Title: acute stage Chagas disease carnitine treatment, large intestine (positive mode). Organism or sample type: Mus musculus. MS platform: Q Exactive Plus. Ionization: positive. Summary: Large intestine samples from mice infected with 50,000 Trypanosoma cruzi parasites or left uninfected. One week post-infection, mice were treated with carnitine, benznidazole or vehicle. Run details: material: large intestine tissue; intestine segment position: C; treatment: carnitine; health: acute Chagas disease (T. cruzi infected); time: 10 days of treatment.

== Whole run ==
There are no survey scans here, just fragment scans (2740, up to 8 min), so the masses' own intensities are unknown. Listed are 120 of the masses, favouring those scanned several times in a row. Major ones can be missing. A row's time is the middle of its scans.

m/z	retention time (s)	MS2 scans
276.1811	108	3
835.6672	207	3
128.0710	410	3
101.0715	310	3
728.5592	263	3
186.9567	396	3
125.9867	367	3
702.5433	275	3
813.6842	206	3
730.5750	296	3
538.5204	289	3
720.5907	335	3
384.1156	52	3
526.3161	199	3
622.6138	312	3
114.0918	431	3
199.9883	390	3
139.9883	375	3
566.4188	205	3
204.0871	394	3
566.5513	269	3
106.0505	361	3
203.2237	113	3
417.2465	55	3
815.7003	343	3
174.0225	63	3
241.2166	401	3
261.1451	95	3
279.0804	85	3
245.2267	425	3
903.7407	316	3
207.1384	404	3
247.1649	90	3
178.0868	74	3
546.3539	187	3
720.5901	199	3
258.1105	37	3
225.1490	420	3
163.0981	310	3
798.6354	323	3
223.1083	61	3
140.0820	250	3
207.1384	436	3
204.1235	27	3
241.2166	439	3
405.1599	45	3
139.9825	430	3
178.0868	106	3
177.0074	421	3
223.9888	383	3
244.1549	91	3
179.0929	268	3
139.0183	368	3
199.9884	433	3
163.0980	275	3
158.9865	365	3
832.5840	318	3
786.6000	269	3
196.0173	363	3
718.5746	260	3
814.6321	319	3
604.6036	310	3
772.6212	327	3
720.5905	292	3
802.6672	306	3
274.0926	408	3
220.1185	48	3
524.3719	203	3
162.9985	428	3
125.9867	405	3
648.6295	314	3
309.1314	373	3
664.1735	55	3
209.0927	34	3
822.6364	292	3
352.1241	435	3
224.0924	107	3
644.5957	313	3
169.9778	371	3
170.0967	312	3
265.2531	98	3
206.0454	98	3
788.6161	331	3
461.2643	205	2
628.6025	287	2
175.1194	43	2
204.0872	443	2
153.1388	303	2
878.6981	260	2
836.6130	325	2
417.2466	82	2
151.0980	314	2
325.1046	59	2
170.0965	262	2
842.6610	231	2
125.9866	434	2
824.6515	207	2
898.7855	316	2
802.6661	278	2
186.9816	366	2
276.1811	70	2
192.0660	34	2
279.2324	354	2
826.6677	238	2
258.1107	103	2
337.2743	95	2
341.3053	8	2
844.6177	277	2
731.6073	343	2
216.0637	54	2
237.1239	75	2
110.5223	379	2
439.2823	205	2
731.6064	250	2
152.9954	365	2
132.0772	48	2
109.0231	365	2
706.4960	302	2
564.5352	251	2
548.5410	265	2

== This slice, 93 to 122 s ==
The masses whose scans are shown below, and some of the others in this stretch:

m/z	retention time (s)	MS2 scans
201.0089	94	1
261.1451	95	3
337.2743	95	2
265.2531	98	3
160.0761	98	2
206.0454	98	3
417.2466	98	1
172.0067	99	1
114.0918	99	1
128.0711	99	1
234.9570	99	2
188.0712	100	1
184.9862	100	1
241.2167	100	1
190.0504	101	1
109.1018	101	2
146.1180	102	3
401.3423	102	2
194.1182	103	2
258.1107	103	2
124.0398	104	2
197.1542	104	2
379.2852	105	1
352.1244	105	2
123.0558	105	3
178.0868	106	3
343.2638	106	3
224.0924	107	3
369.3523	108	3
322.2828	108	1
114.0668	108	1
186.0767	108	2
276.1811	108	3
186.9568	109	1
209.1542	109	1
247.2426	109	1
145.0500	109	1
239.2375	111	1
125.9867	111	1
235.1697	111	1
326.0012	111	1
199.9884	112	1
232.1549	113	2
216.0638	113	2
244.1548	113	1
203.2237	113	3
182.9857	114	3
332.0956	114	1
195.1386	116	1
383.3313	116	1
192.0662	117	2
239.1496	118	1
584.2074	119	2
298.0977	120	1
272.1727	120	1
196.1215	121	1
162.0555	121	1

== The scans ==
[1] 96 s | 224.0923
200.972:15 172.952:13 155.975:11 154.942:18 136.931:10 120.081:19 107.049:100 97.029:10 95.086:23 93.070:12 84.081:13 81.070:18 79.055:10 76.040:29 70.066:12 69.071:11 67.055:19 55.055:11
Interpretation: Likely 2-[3-(4-hydroxyphenyl)propanoylamino]acetic acid, O=C(O)CNC(=O)CCc1ccc(O)cc1 (C11H13NO4, [M+H]+). (p = 0.77).
Annotated peaks:
55.055 C4H7+ (C7H7NO4 lost)
67.055 C5H7+ (C6H7NO4 lost)
69.071 C5H9+ (C6H5NO4 lost)
70.066 C4H8N+ (C7H6O4 lost)
76.040 C2H6NO2+ (C9H8O2 lost)
79.055 C6H7+ (C5H7NO4 lost)
81.070 C6H9+ (C5H5NO4 lost)
84.081 C5H10N+ (C6H4O4 lost)
93.070 C7H9+ (C4H5NO4 lost)
95.086 C7H11+ (C4H3NO4 lost)
97.029 C5H5O2+ (C6H9NO2 lost)
107.049 C7H7O+ hydroxybenzyl
120.081 C8H10N+ (C3H4O4 lost)
Candidates for C11H13NO4 [M+H]+, with the chance of each:
0.77 2-[3-(4-hydroxyphenyl)propanoylamino]acetic acid, O=C(O)CNC(=O)CCc1ccc(O)cc1
0.23 none of these

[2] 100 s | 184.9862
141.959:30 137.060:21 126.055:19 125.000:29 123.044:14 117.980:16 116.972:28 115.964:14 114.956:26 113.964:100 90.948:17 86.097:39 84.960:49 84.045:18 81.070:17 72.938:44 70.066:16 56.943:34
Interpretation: Likely inorganic or metal-containing ion. (p = 0.80)

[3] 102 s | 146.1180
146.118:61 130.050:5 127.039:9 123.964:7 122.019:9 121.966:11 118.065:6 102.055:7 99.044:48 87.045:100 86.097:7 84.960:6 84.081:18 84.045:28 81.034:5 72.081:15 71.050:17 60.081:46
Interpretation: Composition C7H16NO2+; not identified further. (p = 1.00).
Annotated peaks:
60.081 C3H10N+ (C4H6O2 lost)
71.050 C4H7O+ (C3H9NO lost)
72.081 C4H10N+ (C3H6O2 lost)
84.045 C4H6NO+
84.081 C5H10N+ (C2H6O2 lost)
86.097 C5H12N+ (C2H4O2 lost)
87.045 C4H7O2+ (C3H9N lost)
102.055 C4H8NO2+ (C3H8 lost)
146.118 C7H16NO2+ precursor

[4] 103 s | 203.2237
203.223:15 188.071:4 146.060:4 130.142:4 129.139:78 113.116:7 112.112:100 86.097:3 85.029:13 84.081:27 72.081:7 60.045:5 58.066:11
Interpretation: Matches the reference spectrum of Spermine. Formula C10H26N4, ion [M+H]+, structure NCCCNCCCCNCCCN.
Annotated peaks:
58.066 C3H8N+ (C7H19N3 lost)
72.081 C4H10N+ (C6H17N3 lost)
84.081 C5H10N+
129.139 C7H17N2+ (C3H10N2 lost)
203.223 C10H27N4+ precursor

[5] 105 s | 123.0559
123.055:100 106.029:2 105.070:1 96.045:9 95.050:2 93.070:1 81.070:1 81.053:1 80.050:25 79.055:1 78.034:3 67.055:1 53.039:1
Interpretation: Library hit: Nicotinamide; C6H6N2O; [M+H]+; c1ccc(C(N)=O)cn1. Compound class: Organoheterocyclic compounds / Pyridines and derivatives.
Annotated peaks:
53.039 C4H5+ (C2H2N2O lost)
78.034 C5H4N+ (CH3NO lost)
80.050 C5H6N+ (HNCO lost)
96.045 C5H6NO+ (HCN lost)
106.029 C6H4NO+ (NH3 lost)
123.055 C6H7N2O+ precursor

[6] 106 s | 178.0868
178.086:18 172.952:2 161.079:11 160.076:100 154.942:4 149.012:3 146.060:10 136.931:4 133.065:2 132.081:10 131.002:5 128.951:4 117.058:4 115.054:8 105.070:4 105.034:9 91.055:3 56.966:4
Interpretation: Likely 5-Hydroxytryptophol, OCCc1c[nH]c2ccc(O)cc12 (C10H11NO2, [M+H]+). (p = 0.82).
Annotated peaks:
105.034 C7H5O+ (C3H7NO lost)
115.054 C9H7+ (CH5NO2 lost)
132.081 C9H10N+ (CH2O2 lost)
146.060 C9H8NO+ (CH4O lost)
160.076 C10H10NO+ (H2O lost)
178.086 C10H12NO2+ precursor
Candidates for C10H11NO2 [M+H]+, with the chance of each:
0.82 5-Hydroxytryptophol, OCCc1c[nH]c2ccc(O)cc12
0.18 none of these

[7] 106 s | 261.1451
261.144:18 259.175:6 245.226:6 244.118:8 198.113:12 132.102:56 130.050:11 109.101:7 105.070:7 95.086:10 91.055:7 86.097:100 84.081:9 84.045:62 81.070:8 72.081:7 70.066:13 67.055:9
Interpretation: [M+H]+ of C11H20N2O5. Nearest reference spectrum gamma-Glutamylleucine, CC(C)CC(NC(=O)CCC(N)C(=O)O)C(=O)O; the fit is partial, so an isomer is as likely.
Annotated peaks:
84.045 C4H6NO+ (C7H15NO4 lost)
86.097 C5H12N+ (C6H9NO5 lost)
130.050 C5H8NO3+ (C6H13NO2 lost)
132.102 C6H14NO2+ (C5H7NO3 lost)
198.113 C10H16NO3+ (CH5NO2 lost)
244.118 C11H18NO5+ (NH3 lost)
261.144 C11H21N2O5+ precursor

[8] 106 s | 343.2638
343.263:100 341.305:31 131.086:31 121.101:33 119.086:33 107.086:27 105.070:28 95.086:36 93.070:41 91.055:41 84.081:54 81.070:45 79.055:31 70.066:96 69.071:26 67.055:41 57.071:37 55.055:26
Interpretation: Small ions: 131.086 C10H11+, 121.101 C9H13+, 119.086 C9H11+, 107.086 C8H11+, 105.070 C8H9+, 95.086 C7H11+, 93.070 C7H9+, 91.055 C7H7+, 84.081 C5H10N+, 81.070 C6H9+, 79.055 C6H7+, 70.066 C4H8N+, 69.071 C5H9+, 67.055 C5H7+, 57.071 C4H9+, 55.055 C4H7+.

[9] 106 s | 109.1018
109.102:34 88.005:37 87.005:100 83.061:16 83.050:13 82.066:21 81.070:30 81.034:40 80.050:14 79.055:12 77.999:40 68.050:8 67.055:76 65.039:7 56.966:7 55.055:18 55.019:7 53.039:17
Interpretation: Composition C8H13+; not identified further. Possibly formed in the source. Much of the strong signal is not assigned to this ion.

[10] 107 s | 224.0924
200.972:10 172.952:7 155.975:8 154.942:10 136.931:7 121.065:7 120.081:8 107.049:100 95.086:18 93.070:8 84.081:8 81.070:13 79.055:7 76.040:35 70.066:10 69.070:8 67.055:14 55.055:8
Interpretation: Likely 2-[3-(4-hydroxyphenyl)propanoylamino]acetic acid, O=C(O)CNC(=O)CCc1ccc(O)cc1 (C11H13NO4, [M+H]+). (p = 0.77).
Annotated peaks:
55.055 C4H7+ (C7H7NO4 lost)
67.055 C5H7+ (C6H7NO4 lost)
69.070 C5H9+ (C6H5NO4 lost)
70.066 C4H8N+ (C7H6O4 lost)
76.040 C2H6NO2+ (C9H8O2 lost)
79.055 C6H7+ (C5H7NO4 lost)
81.070 C6H9+ (C5H5NO4 lost)
84.081 C5H10N+ (C6H4O4 lost)
93.070 C7H9+ (C4H5NO4 lost)
95.086 C7H11+ (C4H3NO4 lost)
107.049 C7H7O+ hydroxybenzyl
120.081 C8H10N+ (C3H4O4 lost)
121.065 C8H9O+ (C3H5NO3 lost)
Candidates for C11H13NO4 [M+H]+, with the chance of each:
0.77 2-[3-(4-hydroxyphenyl)propanoylamino]acetic acid, O=C(O)CNC(=O)CCc1ccc(O)cc1
0.23 none of these

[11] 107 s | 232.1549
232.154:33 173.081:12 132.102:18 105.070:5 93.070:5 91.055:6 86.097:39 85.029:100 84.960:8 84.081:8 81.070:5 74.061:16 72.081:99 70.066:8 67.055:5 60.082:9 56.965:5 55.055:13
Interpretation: [M+H]+ of CAR 4:0, C11H21NO4 (rule-based lipid annotation).
Annotated peaks:
55.055 C4H7+ (C7H15NO4 lost)
60.082 C3H10N+ (C8H12O4 lost)
67.055 C5H7+ (C6H15NO4 lost)
70.066 C4H8N+ (C7H14O4 lost)
72.081 C4H10N+ (C7H12O4 lost)
74.061 C3H8NO+ (C8H14O3 lost)
81.070 C6H9+ (C5H13NO4 lost)
84.081 C5H10N+ (C6H12O4 lost)
85.029 C4H5O2+ (C7H17NO2 lost)
86.097 C5H12N+ (C6H10O4 lost)
91.055 C7H7+
93.070 C7H9+
105.070 C8H9+
132.102 C6H14NO2+ (C5H8O2 lost)
173.081 C8H13O4+ (C3H9N lost)
232.154 C11H22NO4+ precursor

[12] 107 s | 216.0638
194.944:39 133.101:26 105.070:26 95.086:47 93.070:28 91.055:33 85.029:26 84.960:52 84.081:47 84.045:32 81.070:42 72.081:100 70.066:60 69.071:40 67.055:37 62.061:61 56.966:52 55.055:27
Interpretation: Ion formula probably C5H15NO6P+. The call may need more than this one scan. (p = 0.57).
Annotated peaks:
55.055 C4H7+
62.061 C2H8NO+ (C3H7O5P lost)
67.055 C5H7+
69.071 C5H9+
70.066 C4H8N+
72.081 C4H10N+ (CH5O6P lost)
84.045 C4H6NO+
84.081 C5H10N+
85.029 C4H5O2+
Candidates for C5H14NO6P [M+H]+, with the chance of each:
0.49 glycerol-3-phosphoethanolamine, NCCOP(=O)(O)OCC(O)CO
0.51 none of these

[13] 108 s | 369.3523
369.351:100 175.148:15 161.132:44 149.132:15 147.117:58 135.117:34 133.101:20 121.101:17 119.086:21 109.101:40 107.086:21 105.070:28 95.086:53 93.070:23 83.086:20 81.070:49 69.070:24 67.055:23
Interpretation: Composition C27H45+; not identified further. (p = 1.00). Class: Steroids and steroid derivatives.
Annotated peaks:
67.055 C5H7+
69.070 C5H9+
81.070 C6H9+
83.086 C6H11+
93.070 C7H9+
95.086 C7H11+
105.070 C8H9+
107.086 C8H11+
109.101 C8H13+
119.086 C9H11+
121.101 C9H13+
133.101 C10H13+
135.117 C10H15+
147.117 C11H15+
149.132 C11H17+
161.132 C12H17+
175.148 C13H19+ (C14H26 lost)
369.351 C27H45+ precursor

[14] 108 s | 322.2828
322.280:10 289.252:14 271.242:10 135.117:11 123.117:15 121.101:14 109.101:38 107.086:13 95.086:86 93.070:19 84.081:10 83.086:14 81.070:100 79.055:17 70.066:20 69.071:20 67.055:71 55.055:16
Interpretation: Small ions: 121.101 C9H13+, 109.101 C8H13+, 107.086 C8H11+, 95.086 C7H11+, 93.070 C7H9+, 84.081 C5H10N+, 83.086 C6H11+, 81.070 C6H9+, 79.055 C6H7+, 70.066 C4H8N+, 69.071 C5H9+, 67.055 C5H7+, 55.055 C4H7+.

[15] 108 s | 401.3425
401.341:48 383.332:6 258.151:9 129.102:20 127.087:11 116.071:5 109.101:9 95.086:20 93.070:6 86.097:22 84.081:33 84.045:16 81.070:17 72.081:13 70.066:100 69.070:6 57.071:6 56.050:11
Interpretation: Small ions: 116.071 C5H10NO2+, 109.101 C8H13+, 95.086 C7H11+, 93.070 C7H9+, 86.097 C5H12N+, 84.081 C5H10N+, 84.045 C4H6NO+, 81.070 C6H9+, 72.081 C4H10N+, 70.066 C4H8N+, 69.070 C5H9+, 57.071 C4H9+, 56.050 C3H6N+.

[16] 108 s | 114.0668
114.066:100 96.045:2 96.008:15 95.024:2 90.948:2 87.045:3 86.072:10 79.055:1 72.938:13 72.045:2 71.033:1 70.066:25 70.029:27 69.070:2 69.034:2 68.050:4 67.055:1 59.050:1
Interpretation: [M+H]+ of C4H7N3O; probably Creatinine, CN1CC(=O)NC1=N or a near isomer.

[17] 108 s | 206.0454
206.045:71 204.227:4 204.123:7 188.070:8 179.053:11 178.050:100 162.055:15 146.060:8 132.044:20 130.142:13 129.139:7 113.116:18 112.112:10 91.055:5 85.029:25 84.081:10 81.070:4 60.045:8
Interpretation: Composition C10H8NO4+; not identified further. (p = 1.00).
Annotated peaks:
85.029 C4H5O2+ (C6H3NO2 lost)
91.055 C7H7+ (C3HNO4 lost)
132.044 C8H6NO+ (C2H2O3 lost)
162.055 C9H8NO2+ (CO2 lost)
178.050 C9H8NO3+ (CO lost)
206.045 C10H8NO4+ precursor
Candidates for C10H7NO4 [M+H]+, with the chance of each:
0.38 xanthurenic acid, O=C(O)c1cc(O)c2cccc(O)c2n1
0.62 none of these

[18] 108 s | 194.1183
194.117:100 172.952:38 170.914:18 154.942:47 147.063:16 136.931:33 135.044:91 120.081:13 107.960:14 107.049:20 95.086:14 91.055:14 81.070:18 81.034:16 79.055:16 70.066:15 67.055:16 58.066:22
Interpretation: Ion C11H16NO2+, likely [M+H]+ of C11H15NO2; structure open. (p = 0.83).
Annotated peaks:
58.066 C3H8N+ (C8H8O2 lost)
67.055 C5H7+ (C6H9NO2 lost)
70.066 C4H8N+ (C7H8O2 lost)
79.055 C6H7+ (C5H9NO2 lost)
81.034 C5H5O+ (C6H11NO lost)
81.070 C6H9+ (C5H7NO2 lost)
91.055 C7H7+ (C4H9NO2 lost)
95.086 C7H11+ (C4H5NO2 lost)
107.049 C7H7O+ (C4H9NO lost)
120.081 C8H10N+ (C3H6O2 lost)
135.044 C8H7O2+ (C3H9N lost)
194.117 C11H16NO2+ precursor

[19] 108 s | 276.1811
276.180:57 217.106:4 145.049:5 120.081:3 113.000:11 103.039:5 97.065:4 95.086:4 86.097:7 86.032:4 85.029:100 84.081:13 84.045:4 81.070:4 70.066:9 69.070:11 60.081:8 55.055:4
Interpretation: CAR 6:0;O, C13H25NO5, [M+H]+; acylcarnitine by its class-specific fragments.
Annotated peaks:
55.055 C4H7+
60.081 C3H10N+
69.070 C5H9+
70.066 C4H8N+
84.081 C5H10N+ (C8H16O5 lost)
85.029 C4H5O2+ (C9H21NO3 lost)
86.097 C5H12N+ (C8H14O5 lost)
103.039 C4H7O3+ (C9H19NO2 lost)
145.049 C6H9O4+ (C7H17NO lost)
276.180 C13H26NO5+ precursor

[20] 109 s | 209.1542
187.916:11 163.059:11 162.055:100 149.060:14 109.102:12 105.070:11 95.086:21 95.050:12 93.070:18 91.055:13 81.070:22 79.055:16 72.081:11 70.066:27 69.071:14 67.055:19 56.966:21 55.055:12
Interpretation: Small ions: 109.102 C8H13+, 105.070 C8H9+, 95.086 C7H11+, 95.050 C6H7O+, 93.070 C7H9+, 91.055 C7H7+, 81.070 C6H9+, 79.055 C6H7+, 72.081 C4H10N+, 69.071 C5H9+, 67.055 C5H7+, 55.055 C4H7+.

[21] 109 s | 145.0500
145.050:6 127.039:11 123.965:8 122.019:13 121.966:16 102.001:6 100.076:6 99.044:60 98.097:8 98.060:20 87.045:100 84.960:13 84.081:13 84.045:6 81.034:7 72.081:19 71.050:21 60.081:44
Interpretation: Precursor loses H2O to 127.039, CH2O2 to 99.044, C2H2O3 to 71.050. Small ions: 99.044 C5H7O2+, 87.045 C4H7O2+, 84.045 C4H6NO+, 81.034 C5H5O+, 71.050 C4H7O+.

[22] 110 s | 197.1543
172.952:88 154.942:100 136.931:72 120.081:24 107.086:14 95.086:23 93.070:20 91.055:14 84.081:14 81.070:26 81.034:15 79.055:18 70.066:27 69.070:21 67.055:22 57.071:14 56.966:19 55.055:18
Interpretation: Small ions: 107.086 C8H11+, 95.086 C7H11+, 93.070 C7H9+, 81.070 C6H9+, 81.034 C5H5O+, 79.055 C6H7+, 69.070 C5H9+, 67.055 C5H7+, 57.071 C4H9+, 55.055 C4H7+.

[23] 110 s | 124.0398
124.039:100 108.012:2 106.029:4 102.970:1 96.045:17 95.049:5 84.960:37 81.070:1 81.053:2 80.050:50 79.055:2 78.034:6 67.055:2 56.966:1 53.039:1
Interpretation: [M+H]+ of C6H5NO2; probably nicotinic acid, O=C(O)c1cccnc1 or a near isomer. (p = 0.72). Class: Pyridines and derivatives.
Annotated peaks:
78.034 C5H4N+ (CH2O2 lost)
80.050 C5H6N+ (CO2 lost)
96.045 C5H6NO+ (CO lost)
106.029 C6H4NO+ (H2O lost)
124.039 C6H6NO2+ precursor
Candidates for C6H5NO2 [M+H]+, with the chance of each:
0.46 nicotinic acid, O=C(O)c1cccnc1
0.54 none of these

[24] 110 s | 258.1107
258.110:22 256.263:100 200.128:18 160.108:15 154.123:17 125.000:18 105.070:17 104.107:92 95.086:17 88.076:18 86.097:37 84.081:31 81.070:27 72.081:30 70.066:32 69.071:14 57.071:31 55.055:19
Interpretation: Composition C8H21NO6P+; not identified further. (p = 0.92).
Annotated peaks:
55.055 C4H7+
57.071 C4H9+
69.071 C5H9+
70.066 C4H8N+
72.081 C4H10N+ (C4H11O6P lost)
81.070 C6H9+
84.081 C5H10N+
86.097 C5H12N+ (C3H9O6P lost)
88.076 C4H10NO+ (C4H11O5P lost)
95.086 C7H11+
104.107 C5H14NO+ (C3H7O5P lost)
105.070 C8H9+
125.000 C2H6O4P+ (C6H15NO2 lost)
258.110 C8H21NO6P+ precursor

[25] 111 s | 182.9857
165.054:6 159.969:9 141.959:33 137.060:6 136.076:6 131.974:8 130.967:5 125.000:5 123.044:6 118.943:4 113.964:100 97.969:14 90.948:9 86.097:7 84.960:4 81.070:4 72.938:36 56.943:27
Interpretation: Likely inorganic or metal-containing ion. (p = 0.80)

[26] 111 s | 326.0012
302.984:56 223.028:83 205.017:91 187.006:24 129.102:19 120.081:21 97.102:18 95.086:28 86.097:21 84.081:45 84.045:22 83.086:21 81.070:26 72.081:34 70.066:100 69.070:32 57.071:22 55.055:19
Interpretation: Small ions: 120.081 C8H10N+, 97.102 C7H13+, 95.086 C7H11+, 86.097 C5H12N+, 84.081 C5H10N+, 84.045 C4H6NO+, 83.086 C6H11+, 81.070 C6H9+, 72.081 C4H10N+, 70.066 C4H8N+, 69.070 C5H9+, 57.071 C4H9+, 55.055 C4H7+.

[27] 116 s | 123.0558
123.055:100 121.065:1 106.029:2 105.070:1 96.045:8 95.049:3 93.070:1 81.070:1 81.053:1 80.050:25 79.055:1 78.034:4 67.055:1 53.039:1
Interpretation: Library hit: Nicotinamide; C6H6N2O; [M+H]+; NC(=O)c1cccnc1. Could also be Isonicotinamide (NC(=O)c1ccncc1). Belongs to Organoheterocyclic compounds / Pyridines and derivatives.
Annotated peaks:
53.039 C4H5+ (C2H2N2O lost)
78.034 C5H4N+ (CH3NO lost)
80.050 C5H6N+ (HNCO lost)
96.045 C5H6NO+ (HCN lost)
106.029 C6H4NO+ (NH3 lost)
123.055 C6H7N2O+ precursor

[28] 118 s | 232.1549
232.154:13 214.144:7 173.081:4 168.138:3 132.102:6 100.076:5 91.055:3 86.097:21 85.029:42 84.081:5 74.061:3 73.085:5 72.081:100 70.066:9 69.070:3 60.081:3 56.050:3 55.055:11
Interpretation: Lipid: CAR 4:0 (C11H21NO4, [M+H]+). Branching and the place of the chain on the backbone are not determined.
Annotated peaks:
55.055 C4H7+ (C7H15NO4 lost)
70.066 C4H8N+ (C7H14O4 lost)
72.081 C4H10N+ (C7H12O4 lost)
84.081 C5H10N+ (C6H12O4 lost)
85.029 C4H5O2+ (C7H17NO2 lost)
86.097 C5H12N+ (C6H10O4 lost)
100.076 C5H10NO+ (C6H12O3 lost)
132.102 C6H14NO2+ (C5H8O2 lost)
173.081 C8H13O4+ (C3H9N lost)
214.144 C11H20NO3+ (H2O lost)
232.154 C11H22NO4+ precursor

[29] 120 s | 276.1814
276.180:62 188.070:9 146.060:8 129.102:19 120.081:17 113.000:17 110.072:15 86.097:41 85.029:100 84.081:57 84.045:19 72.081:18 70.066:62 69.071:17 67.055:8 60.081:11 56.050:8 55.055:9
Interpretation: [M+H]+ of CAR 6:0;O, C13H25NO5 (rule-based lipid annotation).
Annotated peaks:
55.055 C4H7+
56.050 C3H6N+
60.081 C3H10N+
67.055 C5H7+
69.071 C5H9+
70.066 C4H8N+
72.081 C4H10N+
84.045 C4H6NO+ (C9H20O4 lost)
84.081 C5H10N+ (C8H16O5 lost)
85.029 C4H5O2+ (C9H21NO3 lost)
86.097 C5H12N+ (C8H14O5 lost)
120.081 C8H10N+
146.060 C9H8NO+
276.180 C13H26NO5+ precursor

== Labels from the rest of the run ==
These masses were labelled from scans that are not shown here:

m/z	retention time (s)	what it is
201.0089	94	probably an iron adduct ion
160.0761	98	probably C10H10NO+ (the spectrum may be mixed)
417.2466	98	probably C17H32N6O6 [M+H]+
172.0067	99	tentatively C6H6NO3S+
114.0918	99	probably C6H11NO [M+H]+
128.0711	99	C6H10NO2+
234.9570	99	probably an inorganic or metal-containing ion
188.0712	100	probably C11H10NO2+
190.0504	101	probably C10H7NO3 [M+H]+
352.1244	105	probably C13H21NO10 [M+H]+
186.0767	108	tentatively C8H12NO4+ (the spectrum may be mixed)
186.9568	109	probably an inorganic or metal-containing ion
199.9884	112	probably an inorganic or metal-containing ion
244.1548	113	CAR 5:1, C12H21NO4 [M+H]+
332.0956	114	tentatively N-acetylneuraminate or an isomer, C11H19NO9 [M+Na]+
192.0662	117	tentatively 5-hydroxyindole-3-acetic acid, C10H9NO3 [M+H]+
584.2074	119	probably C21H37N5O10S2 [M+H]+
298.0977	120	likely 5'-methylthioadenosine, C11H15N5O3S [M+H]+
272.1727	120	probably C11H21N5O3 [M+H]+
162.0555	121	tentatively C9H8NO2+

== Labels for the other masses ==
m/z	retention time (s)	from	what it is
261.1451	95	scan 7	tentatively gamma-Glutamylleucine or an isomer, C11H20N2O5 [M+H]+
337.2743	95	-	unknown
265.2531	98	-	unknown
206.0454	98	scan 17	C10H8NO4+
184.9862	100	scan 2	probably an inorganic or metal-containing ion
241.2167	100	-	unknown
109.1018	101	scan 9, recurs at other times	probably C8H13+ (the spectrum may be mixed) (perhaps background, or a peak's tail)
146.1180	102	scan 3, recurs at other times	C7H16NO2+ (perhaps background, or a peak's tail)
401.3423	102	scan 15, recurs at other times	unknown (perhaps background, or a peak's tail)
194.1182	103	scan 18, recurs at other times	probably C11H15NO2 [M+H]+ (perhaps background, or a peak's tail)
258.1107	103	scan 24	C8H21NO6P+
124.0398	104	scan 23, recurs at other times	likely nicotinic acid or an isomer, C6H5NO2 [M+H]+ (perhaps background, or a peak's tail)
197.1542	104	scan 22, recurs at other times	unknown (perhaps background, or a peak's tail)
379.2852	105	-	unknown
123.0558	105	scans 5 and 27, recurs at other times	putatively Nicotinamide, C6H6N2O [M+H]+ (perhaps background, or a peak's tail)
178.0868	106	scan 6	likely 5-Hydroxytryptophol, C10H11NO2 [M+H]+
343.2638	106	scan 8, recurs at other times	unknown (perhaps background, or a peak's tail)
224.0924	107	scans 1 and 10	likely 2-[3-(4-hydroxyphenyl)propanoylamino]acetic acid, C11H13NO4 [M+H]+
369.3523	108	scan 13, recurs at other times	C27H45+ (perhaps background, or a peak's tail)
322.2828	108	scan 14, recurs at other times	unknown (perhaps background, or a peak's tail)
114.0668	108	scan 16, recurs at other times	likely Creatinine or an isomer, C4H7N3O [M+H]+ (perhaps background, or a peak's tail)
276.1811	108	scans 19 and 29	CAR 6:0;O, C13H25NO5 [M+H]+
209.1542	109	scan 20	unknown
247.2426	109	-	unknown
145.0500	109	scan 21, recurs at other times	unknown (perhaps background, or a peak's tail)
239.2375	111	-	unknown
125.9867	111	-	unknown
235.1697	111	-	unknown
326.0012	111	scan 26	unknown
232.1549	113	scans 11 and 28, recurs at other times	CAR 4:0, C11H21NO4 [M+H]+ (perhaps background, or a peak's tail)
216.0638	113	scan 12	tentatively C5H15NO6P+
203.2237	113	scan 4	putatively Spermine, C10H26N4 [M+H]+
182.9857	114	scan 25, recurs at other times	probably an inorganic or metal-containing ion (perhaps background, or a peak's tail)
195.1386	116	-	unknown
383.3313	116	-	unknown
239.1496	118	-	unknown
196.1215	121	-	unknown